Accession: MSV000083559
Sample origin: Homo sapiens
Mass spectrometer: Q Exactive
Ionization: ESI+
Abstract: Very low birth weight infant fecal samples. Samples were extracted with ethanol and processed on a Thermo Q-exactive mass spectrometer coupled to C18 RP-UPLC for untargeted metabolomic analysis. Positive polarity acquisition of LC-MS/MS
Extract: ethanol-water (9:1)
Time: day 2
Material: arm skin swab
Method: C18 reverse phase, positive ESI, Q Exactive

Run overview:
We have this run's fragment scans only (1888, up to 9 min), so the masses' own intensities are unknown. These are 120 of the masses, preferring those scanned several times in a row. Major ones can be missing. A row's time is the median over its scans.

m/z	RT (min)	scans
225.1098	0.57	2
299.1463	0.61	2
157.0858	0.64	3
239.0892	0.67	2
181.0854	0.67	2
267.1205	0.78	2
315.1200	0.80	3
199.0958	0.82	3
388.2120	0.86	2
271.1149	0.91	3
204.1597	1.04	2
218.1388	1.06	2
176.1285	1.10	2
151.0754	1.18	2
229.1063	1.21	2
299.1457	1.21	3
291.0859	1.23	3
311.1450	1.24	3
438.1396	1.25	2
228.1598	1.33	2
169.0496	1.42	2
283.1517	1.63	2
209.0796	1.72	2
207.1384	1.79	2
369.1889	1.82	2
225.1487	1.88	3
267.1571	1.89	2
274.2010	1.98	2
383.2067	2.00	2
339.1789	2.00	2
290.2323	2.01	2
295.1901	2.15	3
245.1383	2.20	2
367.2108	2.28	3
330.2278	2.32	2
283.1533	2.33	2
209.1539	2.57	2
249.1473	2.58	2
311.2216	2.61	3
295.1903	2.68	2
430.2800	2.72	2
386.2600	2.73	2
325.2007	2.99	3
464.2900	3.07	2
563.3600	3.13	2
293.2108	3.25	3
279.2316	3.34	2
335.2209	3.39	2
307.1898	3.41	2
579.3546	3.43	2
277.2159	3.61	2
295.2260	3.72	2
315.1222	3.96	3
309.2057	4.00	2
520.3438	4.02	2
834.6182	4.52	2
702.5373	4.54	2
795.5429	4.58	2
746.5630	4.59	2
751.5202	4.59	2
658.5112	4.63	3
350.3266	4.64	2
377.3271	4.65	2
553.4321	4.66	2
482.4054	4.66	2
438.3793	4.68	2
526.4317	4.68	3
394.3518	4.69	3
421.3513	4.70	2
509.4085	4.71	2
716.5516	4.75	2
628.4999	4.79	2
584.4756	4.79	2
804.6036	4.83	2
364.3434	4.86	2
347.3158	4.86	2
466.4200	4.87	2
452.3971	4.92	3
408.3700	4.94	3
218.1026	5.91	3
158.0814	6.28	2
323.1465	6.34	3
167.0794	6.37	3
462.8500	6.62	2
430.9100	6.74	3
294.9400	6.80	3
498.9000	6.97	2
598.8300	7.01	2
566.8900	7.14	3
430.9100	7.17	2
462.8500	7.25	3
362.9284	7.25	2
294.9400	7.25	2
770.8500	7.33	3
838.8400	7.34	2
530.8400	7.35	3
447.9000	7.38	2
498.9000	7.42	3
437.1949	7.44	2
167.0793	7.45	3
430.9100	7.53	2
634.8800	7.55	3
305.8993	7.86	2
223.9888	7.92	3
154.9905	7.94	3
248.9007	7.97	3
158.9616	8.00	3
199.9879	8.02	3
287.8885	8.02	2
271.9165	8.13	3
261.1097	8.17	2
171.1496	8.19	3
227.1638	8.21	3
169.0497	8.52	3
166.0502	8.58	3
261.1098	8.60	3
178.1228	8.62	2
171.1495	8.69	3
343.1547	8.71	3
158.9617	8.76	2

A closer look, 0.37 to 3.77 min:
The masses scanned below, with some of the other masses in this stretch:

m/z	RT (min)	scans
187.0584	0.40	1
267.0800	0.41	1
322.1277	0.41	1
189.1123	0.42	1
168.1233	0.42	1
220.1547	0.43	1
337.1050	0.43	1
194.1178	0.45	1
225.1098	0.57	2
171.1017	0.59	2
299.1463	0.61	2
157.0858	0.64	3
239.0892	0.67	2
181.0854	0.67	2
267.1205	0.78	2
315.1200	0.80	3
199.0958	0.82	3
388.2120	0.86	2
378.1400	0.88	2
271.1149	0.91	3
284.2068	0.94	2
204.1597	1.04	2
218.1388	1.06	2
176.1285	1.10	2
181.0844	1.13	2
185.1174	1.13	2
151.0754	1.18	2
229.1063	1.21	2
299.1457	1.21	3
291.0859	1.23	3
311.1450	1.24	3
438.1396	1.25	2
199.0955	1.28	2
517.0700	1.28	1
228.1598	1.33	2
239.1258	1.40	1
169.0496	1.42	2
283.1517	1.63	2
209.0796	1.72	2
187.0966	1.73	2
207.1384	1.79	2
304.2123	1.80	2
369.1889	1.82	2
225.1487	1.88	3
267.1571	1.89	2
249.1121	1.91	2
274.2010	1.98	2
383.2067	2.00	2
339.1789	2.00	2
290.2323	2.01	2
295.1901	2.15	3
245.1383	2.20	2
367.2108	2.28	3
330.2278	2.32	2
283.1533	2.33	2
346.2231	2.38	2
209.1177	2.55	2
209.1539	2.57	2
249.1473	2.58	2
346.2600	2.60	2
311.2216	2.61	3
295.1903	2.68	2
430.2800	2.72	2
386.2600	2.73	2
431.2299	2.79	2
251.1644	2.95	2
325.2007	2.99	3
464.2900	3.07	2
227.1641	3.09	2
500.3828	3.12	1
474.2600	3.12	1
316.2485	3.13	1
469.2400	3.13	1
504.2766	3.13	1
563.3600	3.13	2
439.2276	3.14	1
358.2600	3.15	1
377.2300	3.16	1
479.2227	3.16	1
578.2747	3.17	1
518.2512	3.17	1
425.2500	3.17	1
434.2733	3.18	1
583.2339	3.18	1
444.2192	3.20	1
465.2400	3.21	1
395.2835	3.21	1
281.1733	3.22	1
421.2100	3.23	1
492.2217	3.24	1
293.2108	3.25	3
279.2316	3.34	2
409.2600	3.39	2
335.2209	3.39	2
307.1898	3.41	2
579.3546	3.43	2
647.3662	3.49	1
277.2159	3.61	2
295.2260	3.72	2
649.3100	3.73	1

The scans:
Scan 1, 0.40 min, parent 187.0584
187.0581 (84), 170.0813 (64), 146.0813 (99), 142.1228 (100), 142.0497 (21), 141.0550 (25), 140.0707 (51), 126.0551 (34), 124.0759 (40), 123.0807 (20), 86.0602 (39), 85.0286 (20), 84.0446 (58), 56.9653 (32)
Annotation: By mass alone: 142.0497 C6H8NO3+, 85.0286 C4H5O2+, 84.0446 C4H6NO+. Often a marker: 84.0446 (glutamate or glutamine fragment); isomers are possible.

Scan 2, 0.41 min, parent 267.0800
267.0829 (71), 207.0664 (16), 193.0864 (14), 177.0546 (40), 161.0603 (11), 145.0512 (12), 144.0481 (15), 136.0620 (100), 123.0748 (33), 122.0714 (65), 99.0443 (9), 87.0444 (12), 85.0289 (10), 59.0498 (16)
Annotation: By mass alone: 87.0444 C4H7O2+, 85.0289 C4H5O2+, 59.0498 C3H7O+.

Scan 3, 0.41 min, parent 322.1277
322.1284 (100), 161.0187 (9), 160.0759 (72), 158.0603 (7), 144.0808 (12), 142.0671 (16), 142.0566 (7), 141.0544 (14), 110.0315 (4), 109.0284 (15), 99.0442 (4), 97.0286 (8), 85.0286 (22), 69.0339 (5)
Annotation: Likely formula C16H19NO6 ([M+H]+, ion C16H20NO6+).
Peaks: 69.0339 = C4H5O+ | 85.0286 = C4H5O2+ | 97.0286 = C5H5O2+ | 99.0442 = C5H7O2+ | 109.0284 = C6H5O2+ | 141.0544 = C7H9O3+ | 144.0808 = C10H10N+ | 158.0603 = C10H8NO+ | 160.0759 = C10H10NO+ | 322.1284 = C16H20NO6+ (precursor)

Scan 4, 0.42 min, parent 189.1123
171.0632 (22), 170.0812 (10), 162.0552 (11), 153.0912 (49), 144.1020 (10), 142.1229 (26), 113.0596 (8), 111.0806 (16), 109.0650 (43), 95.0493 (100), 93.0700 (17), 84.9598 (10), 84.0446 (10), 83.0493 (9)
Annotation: Likely formula C9H16O4 ([M+H]+, ion C9H17O4+).
Peaks: 83.0493 = C5H7O+ | 93.0700 = C7H9+ | 95.0493 = C6H7O+ | 109.0650 = C7H9O+ | 111.0806 = C7H11O+ (C2H6O3 lost) | 113.0596 = C6H9O2+ (C3H8O2 lost) | 153.0912 = C9H13O2+ (2 H2O lost)

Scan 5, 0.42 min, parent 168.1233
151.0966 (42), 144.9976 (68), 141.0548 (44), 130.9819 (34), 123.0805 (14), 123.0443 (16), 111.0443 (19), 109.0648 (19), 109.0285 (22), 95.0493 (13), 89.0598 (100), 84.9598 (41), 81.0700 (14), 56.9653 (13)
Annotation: Likely formula C6H14O4 ([M+NH4]+, ion C6H18NO4+). Much of the strong signal is not assigned to this ion.

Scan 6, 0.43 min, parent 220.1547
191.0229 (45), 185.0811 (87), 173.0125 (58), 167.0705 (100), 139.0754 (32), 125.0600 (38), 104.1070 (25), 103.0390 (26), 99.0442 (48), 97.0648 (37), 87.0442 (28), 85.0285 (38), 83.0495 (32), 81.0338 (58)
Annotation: Tentative composition C10H22NO4+. This scan alone may not settle the call.
Peaks: 81.0338 = C5H5O+ | 83.0495 = C5H7O+ | 85.0285 = C4H5O2+ | 87.0442 = C4H7O2+ | 97.0648 = C6H9O+ | 99.0442 = C5H7O2+ | 103.0390 = C4H7O3+ | 125.0600 = C7H9O2+ | 139.0754 = C8H11O2+

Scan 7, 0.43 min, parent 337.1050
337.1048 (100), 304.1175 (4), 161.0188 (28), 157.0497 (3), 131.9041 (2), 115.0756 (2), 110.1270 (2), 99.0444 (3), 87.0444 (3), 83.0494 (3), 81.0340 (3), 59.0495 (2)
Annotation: Tentative composition C18H18NaO5+. This scan alone may not settle the call.

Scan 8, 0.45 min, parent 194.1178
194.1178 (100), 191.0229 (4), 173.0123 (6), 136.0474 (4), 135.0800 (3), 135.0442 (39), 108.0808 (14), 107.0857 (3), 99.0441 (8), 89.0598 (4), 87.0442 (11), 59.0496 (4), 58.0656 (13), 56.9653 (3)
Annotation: Likely formula C11H15NO2 ([M+H]+, ion C11H16NO2+).
Peaks: 58.0656 = C3H8N+ | 59.0496 = C3H7O+ | 87.0442 = C4H7O2+ | 99.0441 = C5H7O2+ (C6H9N lost) | 107.0857 = C8H11+ (C3H5NO2 lost) | 108.0808 = C7H10N+ (C4H6O2 lost) | 135.0442 = C8H7O2+ (C3H9N lost) | 135.0800 = C9H11O+ (C2H5NO lost) | 194.1178 = C11H16NO2+ (precursor)

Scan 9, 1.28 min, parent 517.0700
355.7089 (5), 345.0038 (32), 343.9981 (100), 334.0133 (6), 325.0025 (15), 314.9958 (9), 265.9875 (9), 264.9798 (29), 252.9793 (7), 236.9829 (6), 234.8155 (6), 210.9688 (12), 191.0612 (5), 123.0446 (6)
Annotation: Candidate ion formulas, none certain: C14H23N4O13P2+ 0.12.

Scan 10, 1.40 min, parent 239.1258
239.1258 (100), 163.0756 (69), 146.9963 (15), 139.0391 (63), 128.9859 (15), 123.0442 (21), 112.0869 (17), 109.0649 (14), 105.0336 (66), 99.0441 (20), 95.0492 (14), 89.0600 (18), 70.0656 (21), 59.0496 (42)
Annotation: By mass alone: 89.0600 C4H9O2+, 70.0656 C4H8N+, 59.0496 C3H7O+. Often a marker: 89.0600 (polyethylene glycol unit), 70.0656 (proline immonium); isomers are possible.

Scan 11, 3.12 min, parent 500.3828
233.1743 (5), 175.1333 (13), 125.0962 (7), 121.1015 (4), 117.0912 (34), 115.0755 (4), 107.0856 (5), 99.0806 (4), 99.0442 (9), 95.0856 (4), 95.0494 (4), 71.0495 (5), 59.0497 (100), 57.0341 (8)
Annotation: Tentatively PPG (8), CC(O)COC(C)COC(C)COC(C)COC(C)COC(C)COC(C)COC(C)CO (C24H50O9, [M+NH4]+).
Structure candidates for C24H50O9 [M+NH4]+, most likely first: PPG (8), CC(O)COC(C)COC(C)COC(C)COC(C)COC(C)COC(C)COC(C)CO: 0.59 | CC(O)COC(C)COC(C)COC(C)COCC(C)OCC(C)OCC(C)OCC(C)O: 0.08 | none of these: 0.33
Peaks: 57.0341 = C3H5O+ | 59.0497 = C3H7O+ | 71.0495 = C4H7O+ | 95.0494 = C6H7O+ | 95.0856 = C7H11+ | 99.0442 = C5H7O2+ | 99.0806 = C6H11O+ | 107.0856 = C8H11+ | 117.0912 = C6H13O2+ | 175.1333 = C9H19O3+ | 233.1743 = C12H25O4+

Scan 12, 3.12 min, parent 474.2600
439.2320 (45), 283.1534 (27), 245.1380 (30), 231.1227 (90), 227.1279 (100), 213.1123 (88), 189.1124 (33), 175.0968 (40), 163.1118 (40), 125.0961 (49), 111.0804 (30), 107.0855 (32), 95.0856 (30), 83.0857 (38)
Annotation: Tentative composition C21H42NNaO7P+. The call may need more than this one scan.
Peaks: 83.0857 = C6H11+ | 95.0856 = C7H11+ | 107.0855 = C8H11+ | 111.0804 = C7H11O+ | 163.1118 = C11H15O+ | 175.0968 = C8H15O4+ | 189.1124 = C9H17O4+ | 213.1123 = C11H17O4+ | 227.1279 = C12H19O4+

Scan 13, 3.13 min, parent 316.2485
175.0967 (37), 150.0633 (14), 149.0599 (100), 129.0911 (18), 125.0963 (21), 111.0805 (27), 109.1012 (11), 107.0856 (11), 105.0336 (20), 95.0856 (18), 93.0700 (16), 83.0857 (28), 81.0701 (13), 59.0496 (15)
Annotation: Ion formula C17H34NO4+; adduct and structure open. This scan alone may not settle the call.
Peaks: 59.0496 = C3H7O+ | 81.0701 = C6H9+ | 83.0857 = C6H11+ | 93.0700 = C7H9+ | 95.0856 = C7H11+ | 105.0336 = C7H5O+ | 107.0856 = C8H11+ | 109.1012 = C8H13+ | 111.0805 = C7H11O+ | 129.0911 = C7H13O2+ | 149.0599 = C9H9O2+ | 175.0967 = C8H15O4+

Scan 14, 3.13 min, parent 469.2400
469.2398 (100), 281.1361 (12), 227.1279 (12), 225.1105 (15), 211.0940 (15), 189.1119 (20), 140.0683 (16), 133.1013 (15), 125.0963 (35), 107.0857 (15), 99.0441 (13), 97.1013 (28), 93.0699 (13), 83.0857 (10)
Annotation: Tentative composition C22H38NaO9+.
Peaks: 83.0857 = C6H11+ | 93.0699 = C7H9+ | 97.1013 = C7H13+ | 99.0441 = C5H7O2+ | 107.0857 = C8H11+ | 133.1013 = C10H13+ | 189.1119 = C9H17O4+ | 211.0940 = C9H16NaO4+ | 225.1105 = C10H18NaO4+ | 227.1279 = C12H19O4+ | 281.1361 = C13H22NaO5+ | 469.2398 = C22H38NaO9+ (precursor)

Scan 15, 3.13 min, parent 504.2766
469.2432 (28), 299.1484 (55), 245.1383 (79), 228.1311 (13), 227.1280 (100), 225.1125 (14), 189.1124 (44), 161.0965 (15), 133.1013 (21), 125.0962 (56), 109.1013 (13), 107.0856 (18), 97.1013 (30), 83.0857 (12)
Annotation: Candidate ion formulas, none certain: C28H42NO5S+ 0.12. By mass alone: 133.1013 C10H13+, 109.1013 C8H13+, 107.0856 C8H11+, 97.1013 C7H13+, 83.0857 C6H11+.

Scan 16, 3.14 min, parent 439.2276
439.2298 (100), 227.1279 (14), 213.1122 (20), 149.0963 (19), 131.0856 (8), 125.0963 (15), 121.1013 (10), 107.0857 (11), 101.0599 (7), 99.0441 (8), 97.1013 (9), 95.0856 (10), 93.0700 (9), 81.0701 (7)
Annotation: Tentative composition C21H36NaO8+. This scan alone may not settle the call.
Peaks: 81.0701 = C6H9+ | 93.0700 = C7H9+ | 95.0856 = C7H11+ | 97.1013 = C7H13+ | 99.0441 = C5H7O2+ | 101.0599 = C5H9O2+ | 107.0857 = C8H11+ | 121.1013 = C9H13+ | 131.0856 = C10H11+ | 149.0963 = C10H13O+ | 213.1122 = C11H17O4+ | 227.1279 = C12H19O4+ | 439.2298 = C21H36NaO8+ (precursor)

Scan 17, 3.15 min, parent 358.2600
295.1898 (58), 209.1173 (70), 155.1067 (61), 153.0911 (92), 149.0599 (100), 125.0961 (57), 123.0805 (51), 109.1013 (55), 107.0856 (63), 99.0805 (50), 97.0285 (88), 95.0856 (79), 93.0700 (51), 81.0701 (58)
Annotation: Tentative composition C19H36NO5+.
Peaks: 81.0701 = C6H9+ | 93.0700 = C7H9+ | 95.0856 = C7H11+ | 97.0285 = C5H5O2+ | 99.0805 = C6H11O+ | 107.0856 = C8H11+ | 109.1013 = C8H13+ | 149.0599 = C9H9O2+ | 153.0911 = C9H13O2+ | 155.1067 = C9H15O2+ | 295.1898 = C17H27O4+

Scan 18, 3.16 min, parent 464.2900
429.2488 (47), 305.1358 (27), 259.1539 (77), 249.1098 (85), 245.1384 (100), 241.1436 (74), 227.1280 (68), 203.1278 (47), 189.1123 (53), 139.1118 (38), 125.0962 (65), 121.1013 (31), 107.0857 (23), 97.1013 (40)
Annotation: By mass alone: 121.1013 C9H13+, 107.0857 C8H11+, 97.1013 C7H13+.

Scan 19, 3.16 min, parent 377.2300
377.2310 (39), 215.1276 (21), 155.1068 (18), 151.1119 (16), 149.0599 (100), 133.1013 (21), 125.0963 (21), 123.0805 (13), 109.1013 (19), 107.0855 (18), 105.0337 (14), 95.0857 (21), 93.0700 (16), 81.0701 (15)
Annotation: Tentative composition C22H33O5+. This scan alone may not settle the call.
Peaks: 81.0701 = C6H9+ | 93.0700 = C7H9+ | 95.0857 = C7H11+ | 105.0337 = C7H5O+ | 107.0855 = C8H11+ | 109.1013 = C8H13+ | 133.1013 = C10H13+ | 149.0599 = C9H9O2+ | 151.1119 = C10H15O+ | 155.1068 = C9H15O2+ | 215.1276 = C11H19O4+ | 377.2310 = C22H33O5+ (precursor)

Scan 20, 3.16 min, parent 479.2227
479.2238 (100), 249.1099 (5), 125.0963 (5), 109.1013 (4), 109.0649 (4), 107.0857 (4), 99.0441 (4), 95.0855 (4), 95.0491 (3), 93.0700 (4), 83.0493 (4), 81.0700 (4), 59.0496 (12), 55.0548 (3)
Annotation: Candidate ion formulas, none certain: C20H35N2O11+ 0.18. By mass alone: 109.1013 C8H13+, 107.0857 C8H11+, 95.0855 C7H11+, 93.0700 C7H9+, 81.0700 C6H9+, 59.0496 C3H7O+, 55.0548 C4H7+.

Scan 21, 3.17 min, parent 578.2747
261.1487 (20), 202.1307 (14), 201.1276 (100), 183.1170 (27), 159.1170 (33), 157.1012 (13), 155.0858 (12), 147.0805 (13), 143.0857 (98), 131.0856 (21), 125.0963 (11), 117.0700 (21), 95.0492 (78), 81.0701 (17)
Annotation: By mass alone: 159.1170 C12H15+, 157.1012 C12H13+, 155.0858 C12H11+, 143.0857 C11H11+, 131.0856 C10H11+, 117.0700 C9H9+, 81.0701 C6H9+.

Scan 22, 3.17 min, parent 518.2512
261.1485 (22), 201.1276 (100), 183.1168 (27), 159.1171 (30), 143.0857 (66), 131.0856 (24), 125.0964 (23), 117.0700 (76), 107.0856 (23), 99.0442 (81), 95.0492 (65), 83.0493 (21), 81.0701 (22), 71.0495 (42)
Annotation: Candidate ion formulas, none certain: C24H41NO9P+ 0.29. By mass alone: 159.1171 C12H15+, 143.0857 C11H11+, 131.0856 C10H11+, 117.0700 C9H9+, 107.0856 C8H11+, 81.0701 C6H9+.

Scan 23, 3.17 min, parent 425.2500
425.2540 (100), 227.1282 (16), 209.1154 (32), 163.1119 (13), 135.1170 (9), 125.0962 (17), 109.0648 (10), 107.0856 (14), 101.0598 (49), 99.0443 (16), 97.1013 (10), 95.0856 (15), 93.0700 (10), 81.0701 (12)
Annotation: Likely formula C21H38O7 ([M+Na]+, ion C21H38NaO7+). This scan alone may not settle the call.
Peaks: 81.0701 = C6H9+ | 93.0700 = C7H9+ | 95.0856 = C7H11+ | 97.1013 = C7H13+ | 99.0443 = C5H7O2+ | 101.0598 = C5H9O2+ | 107.0856 = C8H11+ | 109.0648 = C7H9O+ | 135.1170 = C10H15+ | 163.1119 = C11H15O+ | 209.1154 = C10H18NaO3+ | 227.1282 = C12H19O4+ | 425.2540 = C21H38NaO7+ (precursor)

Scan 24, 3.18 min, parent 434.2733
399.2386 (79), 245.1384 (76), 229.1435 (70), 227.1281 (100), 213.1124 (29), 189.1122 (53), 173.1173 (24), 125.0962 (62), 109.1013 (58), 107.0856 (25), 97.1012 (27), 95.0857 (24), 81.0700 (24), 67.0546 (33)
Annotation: Likely formula C21H36O8 ([M+NH4]+, ion C21H40NO8+). This scan alone may not settle the call.
Peaks: 67.0546 = C5H7+ | 81.0700 = C6H9+ | 95.0857 = C7H11+ | 97.1012 = C7H13+ | 107.0856 = C8H11+ | 109.1013 = C8H13+ | 173.1173 = C9H17O3+ | 189.1122 = C9H17O4+ | 213.1124 = C11H17O4+ | 227.1281 = C12H19O4+ | 229.1435 = C12H21O4+ | 245.1384 = C12H21O5+ | 399.2386 = C21H35O7+ (H2O + NH3 lost)

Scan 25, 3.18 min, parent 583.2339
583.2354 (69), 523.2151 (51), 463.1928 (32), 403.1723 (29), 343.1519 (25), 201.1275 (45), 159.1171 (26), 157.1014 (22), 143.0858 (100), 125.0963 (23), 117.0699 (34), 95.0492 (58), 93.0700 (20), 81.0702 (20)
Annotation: Tentative composition C26H40NaO13+.
Peaks: 81.0702 = C6H9+ | 93.0700 = C7H9+ | 95.0492 = C6H7O+ | 117.0699 = C9H9+ | 143.0858 = C11H11+ | 157.1014 = C12H13+ | 159.1171 = C12H15+ | 201.1275 = C14H17O+ | 343.1519 = C18H24NaO5+ | 403.1723 = C20H28NaO7+ | 463.1928 = C22H32NaO9+ | 523.2151 = C24H36NaO11+ (C2H4O2 lost) | 583.2354 = C26H40NaO13+ (precursor)

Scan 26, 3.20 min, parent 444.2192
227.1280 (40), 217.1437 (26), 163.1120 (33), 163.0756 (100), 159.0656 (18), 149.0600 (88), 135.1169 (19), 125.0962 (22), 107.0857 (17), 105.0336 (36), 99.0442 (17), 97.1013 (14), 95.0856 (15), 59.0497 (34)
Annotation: Candidate ion formulas, none certain: C25H34NO4S+ 0.20. By mass alone: 135.1169 C10H15+, 107.0857 C8H11+, 97.1013 C7H13+, 95.0856 C7H11+, 59.0497 C3H7O+.

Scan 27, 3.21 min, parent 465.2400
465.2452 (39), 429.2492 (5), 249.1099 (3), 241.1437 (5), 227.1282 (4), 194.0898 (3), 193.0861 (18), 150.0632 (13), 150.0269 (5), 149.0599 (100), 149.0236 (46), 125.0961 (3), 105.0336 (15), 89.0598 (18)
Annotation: Candidate ion formulas, none certain: C27H33N2O5+ 0.13. By mass alone: 89.0598 C4H9O2+. Often a marker: 89.0598 (polyethylene glycol unit); isomers are possible.

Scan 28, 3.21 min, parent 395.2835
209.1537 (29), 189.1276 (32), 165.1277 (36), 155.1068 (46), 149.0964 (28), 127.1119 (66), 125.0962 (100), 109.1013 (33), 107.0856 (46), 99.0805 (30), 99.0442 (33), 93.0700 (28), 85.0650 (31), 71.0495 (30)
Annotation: Candidate ion formulas, none certain: C20H43O5S+ 0.12. By mass alone: 109.1013 C8H13+, 107.0856 C8H11+, 93.0700 C7H9+.

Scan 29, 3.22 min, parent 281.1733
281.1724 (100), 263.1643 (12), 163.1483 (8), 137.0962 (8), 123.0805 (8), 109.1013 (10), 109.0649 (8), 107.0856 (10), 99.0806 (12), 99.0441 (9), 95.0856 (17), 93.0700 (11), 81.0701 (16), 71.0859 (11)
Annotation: Candidate ion formulas, none certain: C16H25O4+ 0.83. The first would be C16H24O4 as [M+H]+. If C16H25O4+: assigned product ions: 263.1643 C16H23O3+, 163.1483 C12H19+, 137.0962 C9H13O+, 109.1013 C8H13+, 109.0649 C7H9O+, 107.0856 C8H11+, 99.0806 C6H11O+, 99.0441 C5H7O2+, 95.0856 C7H11+, 93.0700 C7H9+, 81.0701 C6H9+, 71.0859 C5H11+. Precursor loses H2O to 263.1643.

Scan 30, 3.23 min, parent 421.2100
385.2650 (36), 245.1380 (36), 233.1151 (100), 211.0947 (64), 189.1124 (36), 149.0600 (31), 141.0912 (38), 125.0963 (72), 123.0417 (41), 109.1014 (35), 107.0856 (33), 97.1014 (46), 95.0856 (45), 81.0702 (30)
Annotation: By mass alone: 109.1014 C8H13+, 107.0856 C8H11+, 97.1014 C7H13+, 95.0856 C7H11+, 81.0702 C6H9+.

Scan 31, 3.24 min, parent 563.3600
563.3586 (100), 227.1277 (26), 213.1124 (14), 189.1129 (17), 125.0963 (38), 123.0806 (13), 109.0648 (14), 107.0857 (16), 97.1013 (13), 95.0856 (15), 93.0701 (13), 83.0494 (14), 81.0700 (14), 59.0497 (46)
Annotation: Candidate ion formulas, none certain: C32H51O8+ 0.24. By mass alone: 107.0857 C8H11+, 97.1013 C7H13+, 95.0856 C7H11+, 93.0701 C7H9+, 81.0700 C6H9+, 59.0497 C3H7O+.

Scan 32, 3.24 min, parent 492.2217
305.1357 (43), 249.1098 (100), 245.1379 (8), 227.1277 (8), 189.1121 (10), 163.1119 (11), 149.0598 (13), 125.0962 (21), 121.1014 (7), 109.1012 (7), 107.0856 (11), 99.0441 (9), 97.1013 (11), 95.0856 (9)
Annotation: Tentative composition C25H34NO9+. This scan alone may not settle the call.

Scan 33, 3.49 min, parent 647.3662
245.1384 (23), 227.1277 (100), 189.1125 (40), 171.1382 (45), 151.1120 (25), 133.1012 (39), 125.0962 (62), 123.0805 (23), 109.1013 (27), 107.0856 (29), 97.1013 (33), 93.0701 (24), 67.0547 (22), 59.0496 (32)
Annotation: Tentative composition C32H55O13+. Another ion of the same compound would help confirm this.
Peaks: 59.0496 = C3H7O+ | 67.0547 = C5H7+ | 93.0701 = C7H9+ | 97.1013 = C7H13+ | 107.0856 = C8H11+ | 109.1013 = C8H13+ | 133.1012 = C10H13+ | 151.1120 = C10H15O+ | 171.1382 = C10H19O2+ | 189.1125 = C9H17O4+ | 227.1277 = C12H19O4+ | 245.1384 = C12H21O5+

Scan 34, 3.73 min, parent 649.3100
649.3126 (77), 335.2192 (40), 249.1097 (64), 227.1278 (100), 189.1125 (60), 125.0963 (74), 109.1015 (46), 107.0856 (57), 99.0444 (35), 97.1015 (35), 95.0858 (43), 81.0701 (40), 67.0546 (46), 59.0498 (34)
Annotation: By mass alone: 109.1015 C8H13+, 107.0856 C8H11+, 97.1015 C7H13+, 95.0858 C7H11+, 81.0701 C6H9+, 67.0546 C5H7+, 59.0498 C3H7O+.

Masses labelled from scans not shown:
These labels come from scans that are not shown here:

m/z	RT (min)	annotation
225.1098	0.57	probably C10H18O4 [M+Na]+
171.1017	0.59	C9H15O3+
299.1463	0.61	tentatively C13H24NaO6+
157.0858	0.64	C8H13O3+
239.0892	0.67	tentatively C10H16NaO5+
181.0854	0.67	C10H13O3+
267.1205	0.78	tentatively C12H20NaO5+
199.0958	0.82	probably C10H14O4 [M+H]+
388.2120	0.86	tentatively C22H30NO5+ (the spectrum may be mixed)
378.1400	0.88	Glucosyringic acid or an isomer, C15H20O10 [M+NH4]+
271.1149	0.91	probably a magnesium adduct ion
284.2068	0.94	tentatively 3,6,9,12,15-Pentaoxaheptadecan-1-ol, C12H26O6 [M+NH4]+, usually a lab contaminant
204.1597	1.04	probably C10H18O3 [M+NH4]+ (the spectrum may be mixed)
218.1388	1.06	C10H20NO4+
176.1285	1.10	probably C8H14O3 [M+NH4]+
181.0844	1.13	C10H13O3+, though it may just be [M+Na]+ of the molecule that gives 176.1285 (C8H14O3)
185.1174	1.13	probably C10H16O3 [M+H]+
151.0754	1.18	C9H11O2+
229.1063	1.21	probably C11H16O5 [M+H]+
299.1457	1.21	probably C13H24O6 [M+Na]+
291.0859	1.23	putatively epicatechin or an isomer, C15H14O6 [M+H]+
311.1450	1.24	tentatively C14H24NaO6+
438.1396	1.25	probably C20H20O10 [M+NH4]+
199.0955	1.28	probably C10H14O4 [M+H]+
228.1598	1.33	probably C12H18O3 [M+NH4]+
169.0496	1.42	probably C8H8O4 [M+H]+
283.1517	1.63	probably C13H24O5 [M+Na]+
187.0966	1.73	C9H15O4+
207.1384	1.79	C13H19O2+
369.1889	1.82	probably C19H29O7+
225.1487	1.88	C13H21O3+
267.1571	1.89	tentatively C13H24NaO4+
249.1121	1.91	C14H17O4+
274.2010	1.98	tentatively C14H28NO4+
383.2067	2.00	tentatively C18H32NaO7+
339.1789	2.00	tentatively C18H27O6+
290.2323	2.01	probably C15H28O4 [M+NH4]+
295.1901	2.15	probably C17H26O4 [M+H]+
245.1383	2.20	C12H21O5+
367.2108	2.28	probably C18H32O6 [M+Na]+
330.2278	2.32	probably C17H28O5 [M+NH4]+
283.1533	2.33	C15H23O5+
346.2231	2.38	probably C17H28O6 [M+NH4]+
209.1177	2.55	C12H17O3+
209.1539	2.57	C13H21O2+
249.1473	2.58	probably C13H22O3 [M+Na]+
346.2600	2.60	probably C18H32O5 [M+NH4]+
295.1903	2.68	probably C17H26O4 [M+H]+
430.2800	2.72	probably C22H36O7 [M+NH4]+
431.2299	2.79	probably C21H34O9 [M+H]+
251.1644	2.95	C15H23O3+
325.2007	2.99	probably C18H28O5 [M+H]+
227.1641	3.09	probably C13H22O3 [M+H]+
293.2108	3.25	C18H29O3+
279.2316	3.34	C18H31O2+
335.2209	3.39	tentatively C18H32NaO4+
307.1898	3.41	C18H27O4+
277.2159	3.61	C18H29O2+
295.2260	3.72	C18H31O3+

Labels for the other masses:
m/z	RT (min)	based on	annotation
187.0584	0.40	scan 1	not assigned
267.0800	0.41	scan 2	not assigned
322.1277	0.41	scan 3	probably C16H19NO6 [M+H]+
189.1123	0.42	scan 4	probably C9H16O4 [M+H]+
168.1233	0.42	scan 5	probably C6H14O4 [M+NH4]+ (the spectrum may be mixed)
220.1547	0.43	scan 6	tentatively C10H22NO4+
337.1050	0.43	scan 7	tentatively C18H18NaO5+
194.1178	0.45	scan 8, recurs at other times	probably C11H15NO2 [M+H]+ (perhaps background, or a peak's tail)
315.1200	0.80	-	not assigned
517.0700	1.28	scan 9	not assigned
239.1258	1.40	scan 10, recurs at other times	not assigned (perhaps background, or a peak's tail)
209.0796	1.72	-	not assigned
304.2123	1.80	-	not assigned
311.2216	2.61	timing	probably [M+H-H2O]+ of the molecule that gives 346.2600 (C18H32O5)
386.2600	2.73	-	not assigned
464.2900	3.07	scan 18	not assigned
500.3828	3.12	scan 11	tentatively PPG (8), C24H50O9 [M+NH4]+, usually a lab contaminant
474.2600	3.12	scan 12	tentatively C21H42NNaO7P+
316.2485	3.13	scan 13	probably C17H34NO4+
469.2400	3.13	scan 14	tentatively C22H38NaO9+
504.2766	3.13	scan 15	not assigned
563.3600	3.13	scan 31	not assigned
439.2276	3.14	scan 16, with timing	probably [M+Na]+ of the molecule that gives 434.2733 (C21H36O8)
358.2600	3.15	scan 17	tentatively C19H36NO5+
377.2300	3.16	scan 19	tentatively C22H33O5+
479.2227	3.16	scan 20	not assigned
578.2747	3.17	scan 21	not assigned
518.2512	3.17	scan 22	not assigned
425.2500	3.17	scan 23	probably C21H38O7 [M+Na]+
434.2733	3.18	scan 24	probably C21H36O8 [M+NH4]+
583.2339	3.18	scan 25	tentatively C26H40NaO13+
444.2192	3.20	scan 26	not assigned
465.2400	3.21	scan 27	not assigned
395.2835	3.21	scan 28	not assigned
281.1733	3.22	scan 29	not assigned
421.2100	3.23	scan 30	not assigned
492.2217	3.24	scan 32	tentatively C25H34NO9+
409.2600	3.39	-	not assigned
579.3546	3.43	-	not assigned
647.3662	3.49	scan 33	tentatively C32H55O13+
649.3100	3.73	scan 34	not assigned

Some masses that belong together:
- At 2.60 min, 2 masses probably come from one molecule, C18H32O5: 346.2600 [M+NH4]+ and 311.2216 [M+H-H2O]+.
- At 3.18 min, 2 masses probably come from one molecule, C21H36O8: 434.2733 [M+NH4]+ and 439.2276 [M+Na]+.